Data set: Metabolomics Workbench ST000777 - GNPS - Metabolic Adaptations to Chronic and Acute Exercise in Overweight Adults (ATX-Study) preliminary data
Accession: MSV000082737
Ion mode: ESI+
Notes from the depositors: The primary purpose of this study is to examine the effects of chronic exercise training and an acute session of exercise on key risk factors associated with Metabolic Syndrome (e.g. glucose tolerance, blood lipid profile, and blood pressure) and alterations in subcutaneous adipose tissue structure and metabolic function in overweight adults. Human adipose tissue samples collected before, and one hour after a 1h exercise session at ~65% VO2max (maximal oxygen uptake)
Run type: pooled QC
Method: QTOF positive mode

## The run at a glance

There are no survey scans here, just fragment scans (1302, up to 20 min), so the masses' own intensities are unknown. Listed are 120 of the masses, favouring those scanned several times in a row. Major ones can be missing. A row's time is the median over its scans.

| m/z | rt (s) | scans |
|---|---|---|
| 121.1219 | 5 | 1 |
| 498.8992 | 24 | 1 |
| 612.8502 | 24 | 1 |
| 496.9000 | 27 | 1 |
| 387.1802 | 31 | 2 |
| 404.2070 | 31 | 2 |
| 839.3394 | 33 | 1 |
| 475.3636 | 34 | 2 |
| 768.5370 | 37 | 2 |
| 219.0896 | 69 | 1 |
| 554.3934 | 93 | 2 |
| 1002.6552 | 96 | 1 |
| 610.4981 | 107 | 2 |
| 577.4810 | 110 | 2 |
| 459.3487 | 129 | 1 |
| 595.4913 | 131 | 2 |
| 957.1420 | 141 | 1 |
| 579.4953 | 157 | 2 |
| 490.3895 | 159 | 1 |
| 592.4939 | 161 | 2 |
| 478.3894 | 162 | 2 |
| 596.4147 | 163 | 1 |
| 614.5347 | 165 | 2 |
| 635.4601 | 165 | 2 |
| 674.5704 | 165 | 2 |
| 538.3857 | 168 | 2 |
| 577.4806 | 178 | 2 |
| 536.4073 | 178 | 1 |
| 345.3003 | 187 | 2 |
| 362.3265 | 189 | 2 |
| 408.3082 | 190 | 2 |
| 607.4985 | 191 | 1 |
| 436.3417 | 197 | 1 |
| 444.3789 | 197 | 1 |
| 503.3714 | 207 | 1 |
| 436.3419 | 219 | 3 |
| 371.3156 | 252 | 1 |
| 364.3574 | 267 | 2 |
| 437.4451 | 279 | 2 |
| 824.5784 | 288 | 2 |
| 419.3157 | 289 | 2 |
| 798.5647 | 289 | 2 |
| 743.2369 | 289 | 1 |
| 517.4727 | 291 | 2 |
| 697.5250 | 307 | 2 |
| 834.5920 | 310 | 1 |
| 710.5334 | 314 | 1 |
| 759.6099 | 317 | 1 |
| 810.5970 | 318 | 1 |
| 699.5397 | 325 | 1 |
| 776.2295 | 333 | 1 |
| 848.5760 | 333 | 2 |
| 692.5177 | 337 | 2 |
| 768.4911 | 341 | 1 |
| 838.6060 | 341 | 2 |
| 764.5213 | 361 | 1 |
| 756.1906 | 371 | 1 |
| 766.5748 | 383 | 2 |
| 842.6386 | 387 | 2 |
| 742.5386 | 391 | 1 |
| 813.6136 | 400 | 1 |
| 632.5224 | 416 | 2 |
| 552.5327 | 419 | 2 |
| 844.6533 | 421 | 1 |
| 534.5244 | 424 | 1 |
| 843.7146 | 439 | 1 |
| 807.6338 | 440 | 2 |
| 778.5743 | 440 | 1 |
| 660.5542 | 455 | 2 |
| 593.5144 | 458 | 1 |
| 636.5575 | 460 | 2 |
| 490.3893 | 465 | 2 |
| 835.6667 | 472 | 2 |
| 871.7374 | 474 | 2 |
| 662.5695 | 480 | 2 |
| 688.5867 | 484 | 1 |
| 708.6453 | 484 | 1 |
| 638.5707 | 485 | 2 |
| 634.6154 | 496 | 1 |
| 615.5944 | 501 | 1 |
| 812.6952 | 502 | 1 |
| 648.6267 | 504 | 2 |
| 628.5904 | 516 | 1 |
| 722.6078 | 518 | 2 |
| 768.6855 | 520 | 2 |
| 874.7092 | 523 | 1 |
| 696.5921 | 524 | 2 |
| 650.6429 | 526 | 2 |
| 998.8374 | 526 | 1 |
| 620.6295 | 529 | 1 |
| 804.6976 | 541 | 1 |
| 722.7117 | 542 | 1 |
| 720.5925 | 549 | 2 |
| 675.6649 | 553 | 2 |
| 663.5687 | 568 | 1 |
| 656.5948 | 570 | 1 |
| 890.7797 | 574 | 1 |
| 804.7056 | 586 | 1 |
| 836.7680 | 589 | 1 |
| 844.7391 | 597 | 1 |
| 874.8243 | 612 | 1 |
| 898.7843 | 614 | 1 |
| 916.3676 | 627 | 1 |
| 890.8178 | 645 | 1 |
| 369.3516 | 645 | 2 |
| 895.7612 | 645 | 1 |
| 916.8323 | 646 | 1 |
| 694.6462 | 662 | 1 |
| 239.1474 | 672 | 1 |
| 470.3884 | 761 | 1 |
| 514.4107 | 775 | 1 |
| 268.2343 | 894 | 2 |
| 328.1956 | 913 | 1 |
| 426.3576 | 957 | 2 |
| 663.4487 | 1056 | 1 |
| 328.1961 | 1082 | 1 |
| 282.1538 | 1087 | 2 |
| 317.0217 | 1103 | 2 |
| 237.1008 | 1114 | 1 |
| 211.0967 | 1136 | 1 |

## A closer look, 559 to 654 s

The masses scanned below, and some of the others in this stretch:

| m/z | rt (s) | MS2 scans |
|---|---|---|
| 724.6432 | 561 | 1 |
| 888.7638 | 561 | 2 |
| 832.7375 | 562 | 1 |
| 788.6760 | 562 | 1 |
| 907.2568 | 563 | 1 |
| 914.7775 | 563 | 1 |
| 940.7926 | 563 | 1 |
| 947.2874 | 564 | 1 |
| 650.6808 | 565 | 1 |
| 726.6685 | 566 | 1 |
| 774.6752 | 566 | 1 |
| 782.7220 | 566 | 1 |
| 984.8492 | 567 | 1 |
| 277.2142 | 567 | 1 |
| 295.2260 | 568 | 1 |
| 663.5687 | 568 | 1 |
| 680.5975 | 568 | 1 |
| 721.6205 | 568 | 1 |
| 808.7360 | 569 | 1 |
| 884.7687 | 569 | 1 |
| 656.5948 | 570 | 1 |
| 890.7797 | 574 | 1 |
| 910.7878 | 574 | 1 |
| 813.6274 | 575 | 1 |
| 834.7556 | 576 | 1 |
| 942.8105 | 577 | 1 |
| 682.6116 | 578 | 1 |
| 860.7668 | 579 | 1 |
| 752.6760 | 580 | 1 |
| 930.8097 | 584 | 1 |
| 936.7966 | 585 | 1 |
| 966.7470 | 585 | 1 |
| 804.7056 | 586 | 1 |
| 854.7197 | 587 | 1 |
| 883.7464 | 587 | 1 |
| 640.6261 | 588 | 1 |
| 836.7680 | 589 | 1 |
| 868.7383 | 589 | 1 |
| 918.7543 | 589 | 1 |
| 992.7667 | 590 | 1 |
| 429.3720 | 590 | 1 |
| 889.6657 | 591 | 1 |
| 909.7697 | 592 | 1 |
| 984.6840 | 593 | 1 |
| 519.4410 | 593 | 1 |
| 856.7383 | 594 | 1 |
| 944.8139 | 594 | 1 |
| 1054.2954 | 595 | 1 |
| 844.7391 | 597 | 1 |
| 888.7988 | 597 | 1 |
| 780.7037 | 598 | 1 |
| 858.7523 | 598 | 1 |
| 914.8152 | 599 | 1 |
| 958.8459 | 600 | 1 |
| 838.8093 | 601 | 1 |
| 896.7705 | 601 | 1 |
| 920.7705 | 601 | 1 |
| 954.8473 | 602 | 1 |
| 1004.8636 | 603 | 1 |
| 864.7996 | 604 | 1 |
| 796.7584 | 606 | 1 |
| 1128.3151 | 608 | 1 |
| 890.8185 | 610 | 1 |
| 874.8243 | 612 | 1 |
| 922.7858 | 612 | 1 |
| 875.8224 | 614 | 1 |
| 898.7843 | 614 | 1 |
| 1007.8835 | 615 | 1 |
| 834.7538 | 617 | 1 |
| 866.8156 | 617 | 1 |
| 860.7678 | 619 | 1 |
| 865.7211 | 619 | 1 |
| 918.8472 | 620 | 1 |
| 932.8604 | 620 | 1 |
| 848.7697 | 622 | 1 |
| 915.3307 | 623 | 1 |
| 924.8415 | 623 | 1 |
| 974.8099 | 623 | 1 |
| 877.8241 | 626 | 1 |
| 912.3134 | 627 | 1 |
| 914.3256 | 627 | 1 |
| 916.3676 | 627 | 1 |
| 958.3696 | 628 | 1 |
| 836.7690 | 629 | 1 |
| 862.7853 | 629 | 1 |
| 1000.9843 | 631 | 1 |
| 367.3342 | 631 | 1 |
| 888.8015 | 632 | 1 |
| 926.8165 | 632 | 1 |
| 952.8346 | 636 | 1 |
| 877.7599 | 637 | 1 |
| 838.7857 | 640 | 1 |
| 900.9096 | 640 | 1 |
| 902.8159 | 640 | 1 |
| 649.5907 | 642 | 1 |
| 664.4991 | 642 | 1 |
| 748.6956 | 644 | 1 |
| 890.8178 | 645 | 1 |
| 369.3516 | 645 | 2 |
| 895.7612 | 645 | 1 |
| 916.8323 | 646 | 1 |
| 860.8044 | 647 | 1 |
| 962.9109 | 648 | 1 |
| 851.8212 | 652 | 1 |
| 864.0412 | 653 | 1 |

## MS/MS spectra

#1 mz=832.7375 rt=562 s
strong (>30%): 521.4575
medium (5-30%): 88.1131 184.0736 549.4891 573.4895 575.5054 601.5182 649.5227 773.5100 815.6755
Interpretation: Composition C52H98NO6+; not identified further.
Peak assignments: 521.4575 C33H61O4+; 549.4891 C35H65O4+; 573.4895 C37H65O4+; 575.5054 C37H67O4+; 601.5182 C39H69O4+

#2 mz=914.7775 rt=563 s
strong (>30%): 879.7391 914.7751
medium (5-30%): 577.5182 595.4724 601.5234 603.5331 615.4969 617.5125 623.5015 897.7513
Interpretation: Losses from the precursor: NH3 to 897.7513.

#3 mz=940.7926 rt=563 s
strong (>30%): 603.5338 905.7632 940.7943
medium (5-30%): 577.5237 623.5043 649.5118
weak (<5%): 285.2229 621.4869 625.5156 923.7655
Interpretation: Tentative composition C59H106NO7+.
Peak assignments: 285.2229 C20H29O+; 603.5338 C39H71O4+; 623.5043 C41H67O4+; 905.7632 C59H101O6+; 940.7943 C59H106NO7+ (precursor)

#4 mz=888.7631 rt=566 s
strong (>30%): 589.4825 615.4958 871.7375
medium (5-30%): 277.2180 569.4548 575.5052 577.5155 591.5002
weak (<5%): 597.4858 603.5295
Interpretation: Composition C53H103NNaO7+; not identified further. This ion alone may not settle the call.
Peak assignments: 277.2180 C18H29O2+; 575.5052 C37H67O4+; 577.5155 C35H70NaO4+; 589.4825 C35H66NaO5+; 615.4958 C37H68NaO5+; 871.7375 C53H100NaO7+

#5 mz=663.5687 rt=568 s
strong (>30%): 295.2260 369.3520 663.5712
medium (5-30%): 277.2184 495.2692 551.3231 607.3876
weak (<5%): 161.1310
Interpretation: Likely formula C45H74O3 ([M+H]+, ion C45H75O3+). Class: Steroids and steroid derivatives. A better scan would help confirm this.
Peak assignments: 369.3520 C27H45+; 663.5712 C45H75O3+ (precursor)

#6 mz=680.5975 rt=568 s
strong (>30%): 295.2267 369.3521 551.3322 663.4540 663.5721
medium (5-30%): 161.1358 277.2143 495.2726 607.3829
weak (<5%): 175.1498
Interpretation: Comes out with scan 5, and the two masses fit one molecule, C45H74O3, as [M+H]+ there and [M+NH4]+ here. So this ion is probably C45H78NO3+.

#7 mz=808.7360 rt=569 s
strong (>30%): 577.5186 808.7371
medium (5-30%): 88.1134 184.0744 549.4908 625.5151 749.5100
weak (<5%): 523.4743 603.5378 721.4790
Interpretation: The ion is best explained as C50H98NO6+.
Peak assignments: 523.4743 C33H63O4+; 549.4908 C35H65O4+; 577.5186 C37H69O4+; 808.7371 C50H98NO6+ (precursor)

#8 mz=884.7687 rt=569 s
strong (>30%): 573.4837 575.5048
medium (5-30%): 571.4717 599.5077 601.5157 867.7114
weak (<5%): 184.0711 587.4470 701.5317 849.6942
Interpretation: Level 3: TG 53:5 | C56H98O6 | [M+NH4]+. Only the total of carbons and double bonds is known.
Peak assignments: 571.4717 C37H63O4+; 575.5048 C37H67O4+; 599.5077 C39H67O4+

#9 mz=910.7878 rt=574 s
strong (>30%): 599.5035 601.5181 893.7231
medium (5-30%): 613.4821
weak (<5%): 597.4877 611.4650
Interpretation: Level 3: TG 55:6 | C58H100O6 | [M+NH4]+. Sum composition; the individual chains are not resolved.
Peak assignments: 599.5035 C39H67O4+; 601.5181 C39H69O4+; 613.4821 C39H65O5+

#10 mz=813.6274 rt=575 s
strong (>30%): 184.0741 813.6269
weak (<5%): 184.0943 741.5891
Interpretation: Likely the lipid SM 44:7;O2 (C49H87N2O6P, [M+H-H2O]+).
Peak assignments: 184.0741 C5H15NO4P+; 813.6269 C49H86N2O5P+ (precursor)

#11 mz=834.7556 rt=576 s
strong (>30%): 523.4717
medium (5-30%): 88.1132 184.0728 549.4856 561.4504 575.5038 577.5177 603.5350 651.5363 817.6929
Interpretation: Tentative composition C52H100NO6+. A better scan would help confirm this.
Peak assignments: 523.4717 C33H63O4+; 575.5038 C37H67O4+; 603.5350 C39H71O4+

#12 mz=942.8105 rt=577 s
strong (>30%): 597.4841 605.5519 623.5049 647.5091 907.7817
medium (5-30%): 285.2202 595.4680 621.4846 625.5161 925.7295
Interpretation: Composition C57H109NNaO7+; not identified further. This ion alone may not settle the call.

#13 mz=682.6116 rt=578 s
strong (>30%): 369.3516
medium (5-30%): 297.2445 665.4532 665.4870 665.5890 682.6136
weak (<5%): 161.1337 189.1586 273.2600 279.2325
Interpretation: Lipid CE 18:2;O (C45H76O3, [M+NH4]+); chains and positions are not fixed.
Peak assignments: 161.1337 C12H17+; 297.2445 C18H33O3+; 369.3516 C27H45+; 665.5890 C45H77O3+; 682.6136 C45H80NO3+ (precursor)

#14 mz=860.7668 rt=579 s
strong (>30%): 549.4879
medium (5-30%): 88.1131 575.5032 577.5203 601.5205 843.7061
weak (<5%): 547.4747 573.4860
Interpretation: Likely formula C54H98O6 ([M+NH4]+, ion C54H102NO6+). Class: Glycerolipids.
Peak assignments: 549.4879 C35H65O4+; 575.5032 C37H67O4+; 577.5203 C37H69O4+; 601.5205 C39H69O4+

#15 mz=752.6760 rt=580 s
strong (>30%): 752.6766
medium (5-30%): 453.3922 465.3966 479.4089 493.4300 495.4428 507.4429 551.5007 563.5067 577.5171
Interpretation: Formula only (level 4): ion C46H90NO6+; adduct uncertain.
Peak assignments: 465.3966 C29H53O4+; 479.4089 C30H55O4+; 495.4428 C31H59O4+; 507.4429 C32H59O4+; 563.5067 C36H67O4+; 752.6766 C46H90NO6+ (precursor)

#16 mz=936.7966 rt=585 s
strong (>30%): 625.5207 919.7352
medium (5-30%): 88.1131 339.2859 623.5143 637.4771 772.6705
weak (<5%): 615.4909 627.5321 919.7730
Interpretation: Level 3: TG 57:7 | C60H102O6 | [M+NH4]+. Sum composition; the individual chains are not resolved.
Peak assignments: 88.1131 C5H14N+; 625.5207 C41H69O4+; 919.7730 C60H103O6+

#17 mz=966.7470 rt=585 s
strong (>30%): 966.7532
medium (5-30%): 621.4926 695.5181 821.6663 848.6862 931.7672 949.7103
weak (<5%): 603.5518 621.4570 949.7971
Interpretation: No confident match or formula.

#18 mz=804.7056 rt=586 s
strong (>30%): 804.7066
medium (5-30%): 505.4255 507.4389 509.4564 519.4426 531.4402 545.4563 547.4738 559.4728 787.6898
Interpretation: Composition C50H94NO6+; not identified further.
Peak assignments: 505.4255 C32H57O4+; 509.4564 C32H61O4+; 519.4426 C33H59O4+; 531.4402 C34H59O4+; 545.4563 C35H61O4+; 547.4738 C35H63O4+; 559.4728 C36H63O4+; 804.7066 C50H94NO6+ (precursor)

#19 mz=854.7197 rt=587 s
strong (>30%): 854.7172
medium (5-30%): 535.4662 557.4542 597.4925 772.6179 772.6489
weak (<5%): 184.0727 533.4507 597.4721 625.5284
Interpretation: Precursor ion composition C54H96NO6+; no structure assigned.
Peak assignments: 772.6489 C48H86NO6+; 854.7172 C54H96NO6+ (precursor)

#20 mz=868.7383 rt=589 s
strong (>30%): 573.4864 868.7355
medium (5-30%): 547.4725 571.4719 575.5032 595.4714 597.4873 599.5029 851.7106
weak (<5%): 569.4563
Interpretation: [M+NH4]+ of TG 52:6, C55H94O6 (rule-based lipid annotation). Sum composition; the individual chains are not resolved.
Peak assignments: 547.4725 C35H63O4+; 569.4563 C37H61O4+; 571.4719 C37H63O4+; 575.5032 C37H67O4+; 595.4714 C39H63O4+; 597.4873 C39H65O4+; 599.5029 C39H67O4+; 851.7106 C55H95O6+; 868.7355 C55H98NO6+ (precursor)

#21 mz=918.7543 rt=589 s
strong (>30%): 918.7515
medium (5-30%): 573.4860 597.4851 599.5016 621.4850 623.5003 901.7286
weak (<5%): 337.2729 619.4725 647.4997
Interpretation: triacylglycerol; TG 56:9; C59H96O6; [M+NH4]+. Sum composition; the individual chains are not resolved.
Peak assignments: 619.4725 C41H63O4+; 901.7286 C59H97O6+; 918.7515 C59H100NO6+ (precursor)

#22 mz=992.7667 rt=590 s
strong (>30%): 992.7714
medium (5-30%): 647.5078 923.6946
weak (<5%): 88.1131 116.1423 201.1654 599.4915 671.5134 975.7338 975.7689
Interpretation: Tentative composition C65H102NO6+.
Peak assignments: 599.4915 C38H65NO4+•; 671.5134 C41H69NO6+•; 975.7689 C65H101NO5+•; 992.7714 C65H102NO6+ (precursor)

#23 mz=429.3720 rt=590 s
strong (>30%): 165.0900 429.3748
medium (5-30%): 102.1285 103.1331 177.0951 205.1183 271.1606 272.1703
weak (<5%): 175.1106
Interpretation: Tentative composition C29H49O2+. A better scan would help confirm this.

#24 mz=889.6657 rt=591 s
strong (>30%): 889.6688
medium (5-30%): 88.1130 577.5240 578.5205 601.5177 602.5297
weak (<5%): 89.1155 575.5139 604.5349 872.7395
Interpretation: Appears at about the same time as scan 20, and the two masses fit one molecule, C55H94O6, as [M+NH4]+ there and [M+K]+ here. So this ion is probably C55H94KO6+.

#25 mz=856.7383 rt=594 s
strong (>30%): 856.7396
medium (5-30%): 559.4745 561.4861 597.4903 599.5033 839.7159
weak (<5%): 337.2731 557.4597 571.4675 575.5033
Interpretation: [M+NH4]+ of TG 51:5, C54H94O6 (rule-based lipid annotation). Sum composition; the individual chains are not resolved.
Peak assignments: 337.2731 C21H37O3+; 557.4597 C36H61O4+; 559.4745 C36H63O4+; 575.5033 C37H67O4+; 597.4903 C39H65O4+; 599.5033 C39H67O4+; 839.7159 C54H95O6+; 856.7396 C54H98NO6+ (precursor)

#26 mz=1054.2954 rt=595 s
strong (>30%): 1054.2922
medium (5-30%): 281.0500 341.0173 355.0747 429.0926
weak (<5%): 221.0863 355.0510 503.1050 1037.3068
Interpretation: Likely siloxane background ion.

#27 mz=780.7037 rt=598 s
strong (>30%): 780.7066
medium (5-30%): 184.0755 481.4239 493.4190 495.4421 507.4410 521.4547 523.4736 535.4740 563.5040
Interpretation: Formula only (level 4): ion C48H94NO6+; adduct uncertain.
Peak assignments: 184.0755 C12H10NO+; 495.4421 C31H59O4+; 507.4410 C32H59O4+; 523.4736 C33H63O4+; 535.4740 C34H63O4+; 563.5040 C36H67O4+; 780.7066 C48H94NO6+ (precursor)

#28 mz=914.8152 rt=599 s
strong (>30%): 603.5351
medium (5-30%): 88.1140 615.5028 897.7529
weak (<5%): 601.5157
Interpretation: Likely formula C58H104O6 ([M+NH4]+, ion C58H108NO6+). Class: Glycerolipids.
Peak assignments: 603.5351 C39H71O4+; 615.5028 C39H67O5+

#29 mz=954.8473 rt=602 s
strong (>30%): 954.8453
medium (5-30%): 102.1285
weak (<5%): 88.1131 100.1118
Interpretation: Tentative composition C61H112NO6+.

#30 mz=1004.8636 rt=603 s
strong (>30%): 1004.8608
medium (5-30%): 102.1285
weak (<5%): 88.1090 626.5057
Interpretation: Tentative composition C65H114NO6+. Class: Glycerolipids.

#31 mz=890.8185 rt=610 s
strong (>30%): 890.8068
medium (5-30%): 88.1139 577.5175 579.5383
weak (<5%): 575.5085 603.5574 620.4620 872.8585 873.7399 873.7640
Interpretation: Likely formula C56H104O6 ([M+NH4]+, ion C56H108NO6+).

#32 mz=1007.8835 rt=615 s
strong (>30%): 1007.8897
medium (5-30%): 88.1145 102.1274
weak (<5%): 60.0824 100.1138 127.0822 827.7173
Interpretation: Tentative composition C65H116NO6+. What was isolated is the M+1 isotope of that ion.

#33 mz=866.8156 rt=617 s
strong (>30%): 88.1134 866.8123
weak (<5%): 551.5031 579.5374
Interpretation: Tentative composition C54H108NO6+.

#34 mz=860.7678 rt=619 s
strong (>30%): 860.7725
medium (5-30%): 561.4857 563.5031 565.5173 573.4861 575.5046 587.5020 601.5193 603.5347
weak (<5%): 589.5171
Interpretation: [M+NH4]+ of TG 51:3, C54H98O6 (rule-based lipid annotation). Sum composition; the individual chains are not resolved.
Peak assignments: 563.5031 C36H67O4+; 575.5046 C37H67O4+; 601.5193 C39H69O4+; 603.5347 C39H71O4+; 860.7725 C54H102NO6+ (precursor)

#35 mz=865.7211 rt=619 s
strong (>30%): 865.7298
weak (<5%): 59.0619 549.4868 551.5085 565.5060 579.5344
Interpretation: Comes out with scan 34, and the two masses fit one molecule, C54H98O6, as [M+NH4]+ there and [M+Na]+ here. That would make the ion C54H98NaO6+.

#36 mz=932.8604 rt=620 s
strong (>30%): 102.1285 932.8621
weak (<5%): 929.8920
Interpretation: Tentative composition C59H114NO6+. A better scan would help confirm this.

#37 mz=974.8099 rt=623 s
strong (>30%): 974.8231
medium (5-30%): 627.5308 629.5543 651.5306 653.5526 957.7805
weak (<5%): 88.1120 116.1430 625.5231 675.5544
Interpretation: By mass alone: 116.1430 C7H18N+, 88.1120 C5H14N+.

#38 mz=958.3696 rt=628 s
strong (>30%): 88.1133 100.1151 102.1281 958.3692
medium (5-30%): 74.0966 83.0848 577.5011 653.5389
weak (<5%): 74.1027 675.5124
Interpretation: By mass alone: 102.1281 C6H16N+, 74.0966 C4H12N+.

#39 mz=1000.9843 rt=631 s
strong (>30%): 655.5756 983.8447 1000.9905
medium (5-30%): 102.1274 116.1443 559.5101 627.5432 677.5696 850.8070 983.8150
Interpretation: By mass alone: 116.1443 C7H18N+, 102.1274 C6H16N+.

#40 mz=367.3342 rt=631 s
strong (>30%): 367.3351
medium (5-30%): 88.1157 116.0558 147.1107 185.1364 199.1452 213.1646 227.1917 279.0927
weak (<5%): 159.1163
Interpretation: No annotation.

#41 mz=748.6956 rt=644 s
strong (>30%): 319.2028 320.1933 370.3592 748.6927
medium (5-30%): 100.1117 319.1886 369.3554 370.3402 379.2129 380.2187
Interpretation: Formula only (level 4): ion C51H90NO2+; adduct uncertain.
Peak assignments: 100.1117 C6H14N+; 370.3592 C27H46+•; 748.6927 C51H90NO2+ (precursor)

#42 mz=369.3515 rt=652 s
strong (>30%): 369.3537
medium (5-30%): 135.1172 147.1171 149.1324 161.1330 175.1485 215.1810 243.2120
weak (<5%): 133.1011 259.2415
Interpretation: Composition C27H45+; not identified further.
Peak assignments: 133.1011 C10H13+; 135.1172 C10H15+; 147.1171 C11H15+; 149.1324 C11H17+; 161.1330 C12H17+; 175.1485 C13H19+; 215.1810 C16H23+; 243.2120 C18H27+; 259.2415 C19H31+; 369.3537 C27H45+ (precursor)

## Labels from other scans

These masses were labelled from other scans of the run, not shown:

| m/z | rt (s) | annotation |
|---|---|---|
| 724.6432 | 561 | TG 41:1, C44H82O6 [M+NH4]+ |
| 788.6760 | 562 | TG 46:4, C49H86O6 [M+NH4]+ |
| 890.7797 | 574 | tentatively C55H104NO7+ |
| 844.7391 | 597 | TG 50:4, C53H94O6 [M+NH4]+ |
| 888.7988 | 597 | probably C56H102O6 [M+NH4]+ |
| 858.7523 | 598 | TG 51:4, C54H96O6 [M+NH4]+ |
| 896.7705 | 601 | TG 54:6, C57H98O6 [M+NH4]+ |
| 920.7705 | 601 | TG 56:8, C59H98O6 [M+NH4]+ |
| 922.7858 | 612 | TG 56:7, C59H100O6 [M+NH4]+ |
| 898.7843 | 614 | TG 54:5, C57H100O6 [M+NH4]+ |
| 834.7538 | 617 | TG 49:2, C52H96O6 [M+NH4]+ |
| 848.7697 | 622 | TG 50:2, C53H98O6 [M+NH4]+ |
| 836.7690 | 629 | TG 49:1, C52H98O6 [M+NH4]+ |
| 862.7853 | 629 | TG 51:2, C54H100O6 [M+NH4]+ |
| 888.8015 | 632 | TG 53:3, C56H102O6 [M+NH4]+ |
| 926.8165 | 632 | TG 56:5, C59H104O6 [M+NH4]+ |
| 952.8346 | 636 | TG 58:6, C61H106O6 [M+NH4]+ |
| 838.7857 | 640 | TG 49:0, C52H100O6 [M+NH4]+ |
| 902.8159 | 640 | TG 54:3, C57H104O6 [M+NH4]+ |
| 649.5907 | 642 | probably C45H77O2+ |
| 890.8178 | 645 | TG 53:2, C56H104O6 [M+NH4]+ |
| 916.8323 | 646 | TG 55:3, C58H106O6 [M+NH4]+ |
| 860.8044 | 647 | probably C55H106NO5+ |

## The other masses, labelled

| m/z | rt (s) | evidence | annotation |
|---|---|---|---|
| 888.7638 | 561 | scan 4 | probably C53H103NNaO7+ |
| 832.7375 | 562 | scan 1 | C52H98NO6+ |
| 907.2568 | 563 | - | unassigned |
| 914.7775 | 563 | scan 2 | unassigned |
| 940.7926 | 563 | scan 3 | tentatively C59H106NO7+ |
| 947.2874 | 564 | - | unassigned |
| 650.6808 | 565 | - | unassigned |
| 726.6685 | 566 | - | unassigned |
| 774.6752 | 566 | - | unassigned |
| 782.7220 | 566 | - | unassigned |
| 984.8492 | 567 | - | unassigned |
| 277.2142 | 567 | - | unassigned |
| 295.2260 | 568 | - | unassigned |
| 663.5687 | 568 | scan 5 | probably C45H74O3 [M+H]+ |
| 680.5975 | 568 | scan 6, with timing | probably [M+NH4]+ of the molecule that gives 663.5687 (C45H74O3) |
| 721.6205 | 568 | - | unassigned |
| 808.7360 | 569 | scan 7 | C50H98NO6+ |
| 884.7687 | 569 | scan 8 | TG 53:5, C56H98O6 [M+NH4]+ |
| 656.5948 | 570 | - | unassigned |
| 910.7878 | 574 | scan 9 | TG 55:6, C58H100O6 [M+NH4]+ |
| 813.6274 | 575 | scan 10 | likely SM 44:7;O2, C49H87N2O6P [M+H-H2O]+ |
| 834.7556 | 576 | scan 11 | tentatively C52H100NO6+ |
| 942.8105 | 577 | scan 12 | probably C57H109NNaO7+ |
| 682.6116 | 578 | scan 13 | CE 18:2;O, C45H76O3 [M+NH4]+ |
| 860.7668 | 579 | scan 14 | probably C54H98O6 [M+NH4]+ |
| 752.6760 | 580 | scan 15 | C46H90NO6+ |
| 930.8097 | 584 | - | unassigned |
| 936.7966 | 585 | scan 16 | TG 57:7, C60H102O6 [M+NH4]+ |
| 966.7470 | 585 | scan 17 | unassigned |
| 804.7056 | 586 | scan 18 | C50H94NO6+ |
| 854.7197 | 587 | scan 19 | C54H96NO6+ |
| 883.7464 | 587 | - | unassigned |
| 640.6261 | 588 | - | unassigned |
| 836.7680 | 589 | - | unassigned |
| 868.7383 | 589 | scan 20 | TG 52:6, C55H94O6 [M+NH4]+ |
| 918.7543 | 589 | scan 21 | TG 56:9, C59H96O6 [M+NH4]+ |
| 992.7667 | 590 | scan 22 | tentatively C65H102NO6+ |
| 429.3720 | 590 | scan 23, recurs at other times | tentatively C29H49O2+ (perhaps background, or a peak's tail) |
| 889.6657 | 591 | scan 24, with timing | probably [M+K]+ of the molecule that gives 868.7383 (TG 52:6) |
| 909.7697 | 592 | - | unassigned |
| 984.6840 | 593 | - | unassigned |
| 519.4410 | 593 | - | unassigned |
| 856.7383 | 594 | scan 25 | TG 51:5, C54H94O6 [M+NH4]+ |
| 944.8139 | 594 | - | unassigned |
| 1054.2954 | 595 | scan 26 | probably a siloxane background ion |
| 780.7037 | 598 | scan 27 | C48H94NO6+ |
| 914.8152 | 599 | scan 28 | probably C58H104O6 [M+NH4]+ |
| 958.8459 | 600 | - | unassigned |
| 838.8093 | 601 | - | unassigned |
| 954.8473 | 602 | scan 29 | tentatively C61H112NO6+ |
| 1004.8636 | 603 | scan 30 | tentatively C65H114NO6+ |
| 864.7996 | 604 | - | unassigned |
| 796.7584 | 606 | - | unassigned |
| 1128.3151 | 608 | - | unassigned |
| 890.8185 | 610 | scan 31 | probably C56H104O6 [M+NH4]+ |
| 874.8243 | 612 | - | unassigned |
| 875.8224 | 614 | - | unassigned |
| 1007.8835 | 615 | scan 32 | perhaps an isotope peak of C65H116NO6+ |
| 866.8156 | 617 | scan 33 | tentatively C54H108NO6+ |
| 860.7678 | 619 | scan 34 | TG 51:3, C54H98O6 [M+NH4]+ |
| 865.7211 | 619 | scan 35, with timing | probably [M+Na]+ of the molecule that gives 860.7678 (TG 51:3) |
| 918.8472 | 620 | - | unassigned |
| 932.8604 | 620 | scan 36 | tentatively C59H114NO6+ |
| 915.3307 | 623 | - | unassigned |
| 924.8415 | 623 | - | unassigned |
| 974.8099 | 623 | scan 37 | unassigned |
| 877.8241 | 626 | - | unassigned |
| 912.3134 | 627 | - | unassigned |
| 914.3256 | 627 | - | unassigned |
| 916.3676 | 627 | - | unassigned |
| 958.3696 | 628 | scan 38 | unassigned |
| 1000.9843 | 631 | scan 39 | unassigned |
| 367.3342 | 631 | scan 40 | unassigned |
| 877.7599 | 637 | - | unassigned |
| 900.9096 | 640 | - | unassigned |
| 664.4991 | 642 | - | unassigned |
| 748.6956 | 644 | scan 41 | C51H90NO2+ |
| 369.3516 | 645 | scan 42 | C27H45+ |
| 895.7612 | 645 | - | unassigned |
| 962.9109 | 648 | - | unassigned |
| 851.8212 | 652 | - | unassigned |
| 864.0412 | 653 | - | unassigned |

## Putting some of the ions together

- At 568 s, 2 masses probably come from one molecule, C45H74O3: 663.5687 [M+H]+ and 680.5975 [M+NH4]+.
- At 589 s, 2 masses probably come from one molecule, TG 52:6 (C55H94O6): 868.7383 [M+NH4]+ and 889.6657 [M+K]+.
- At 619 s, 2 masses probably come from one molecule, TG 51:3 (C54H98O6): 860.7678 [M+NH4]+ and 865.7211 [M+Na]+.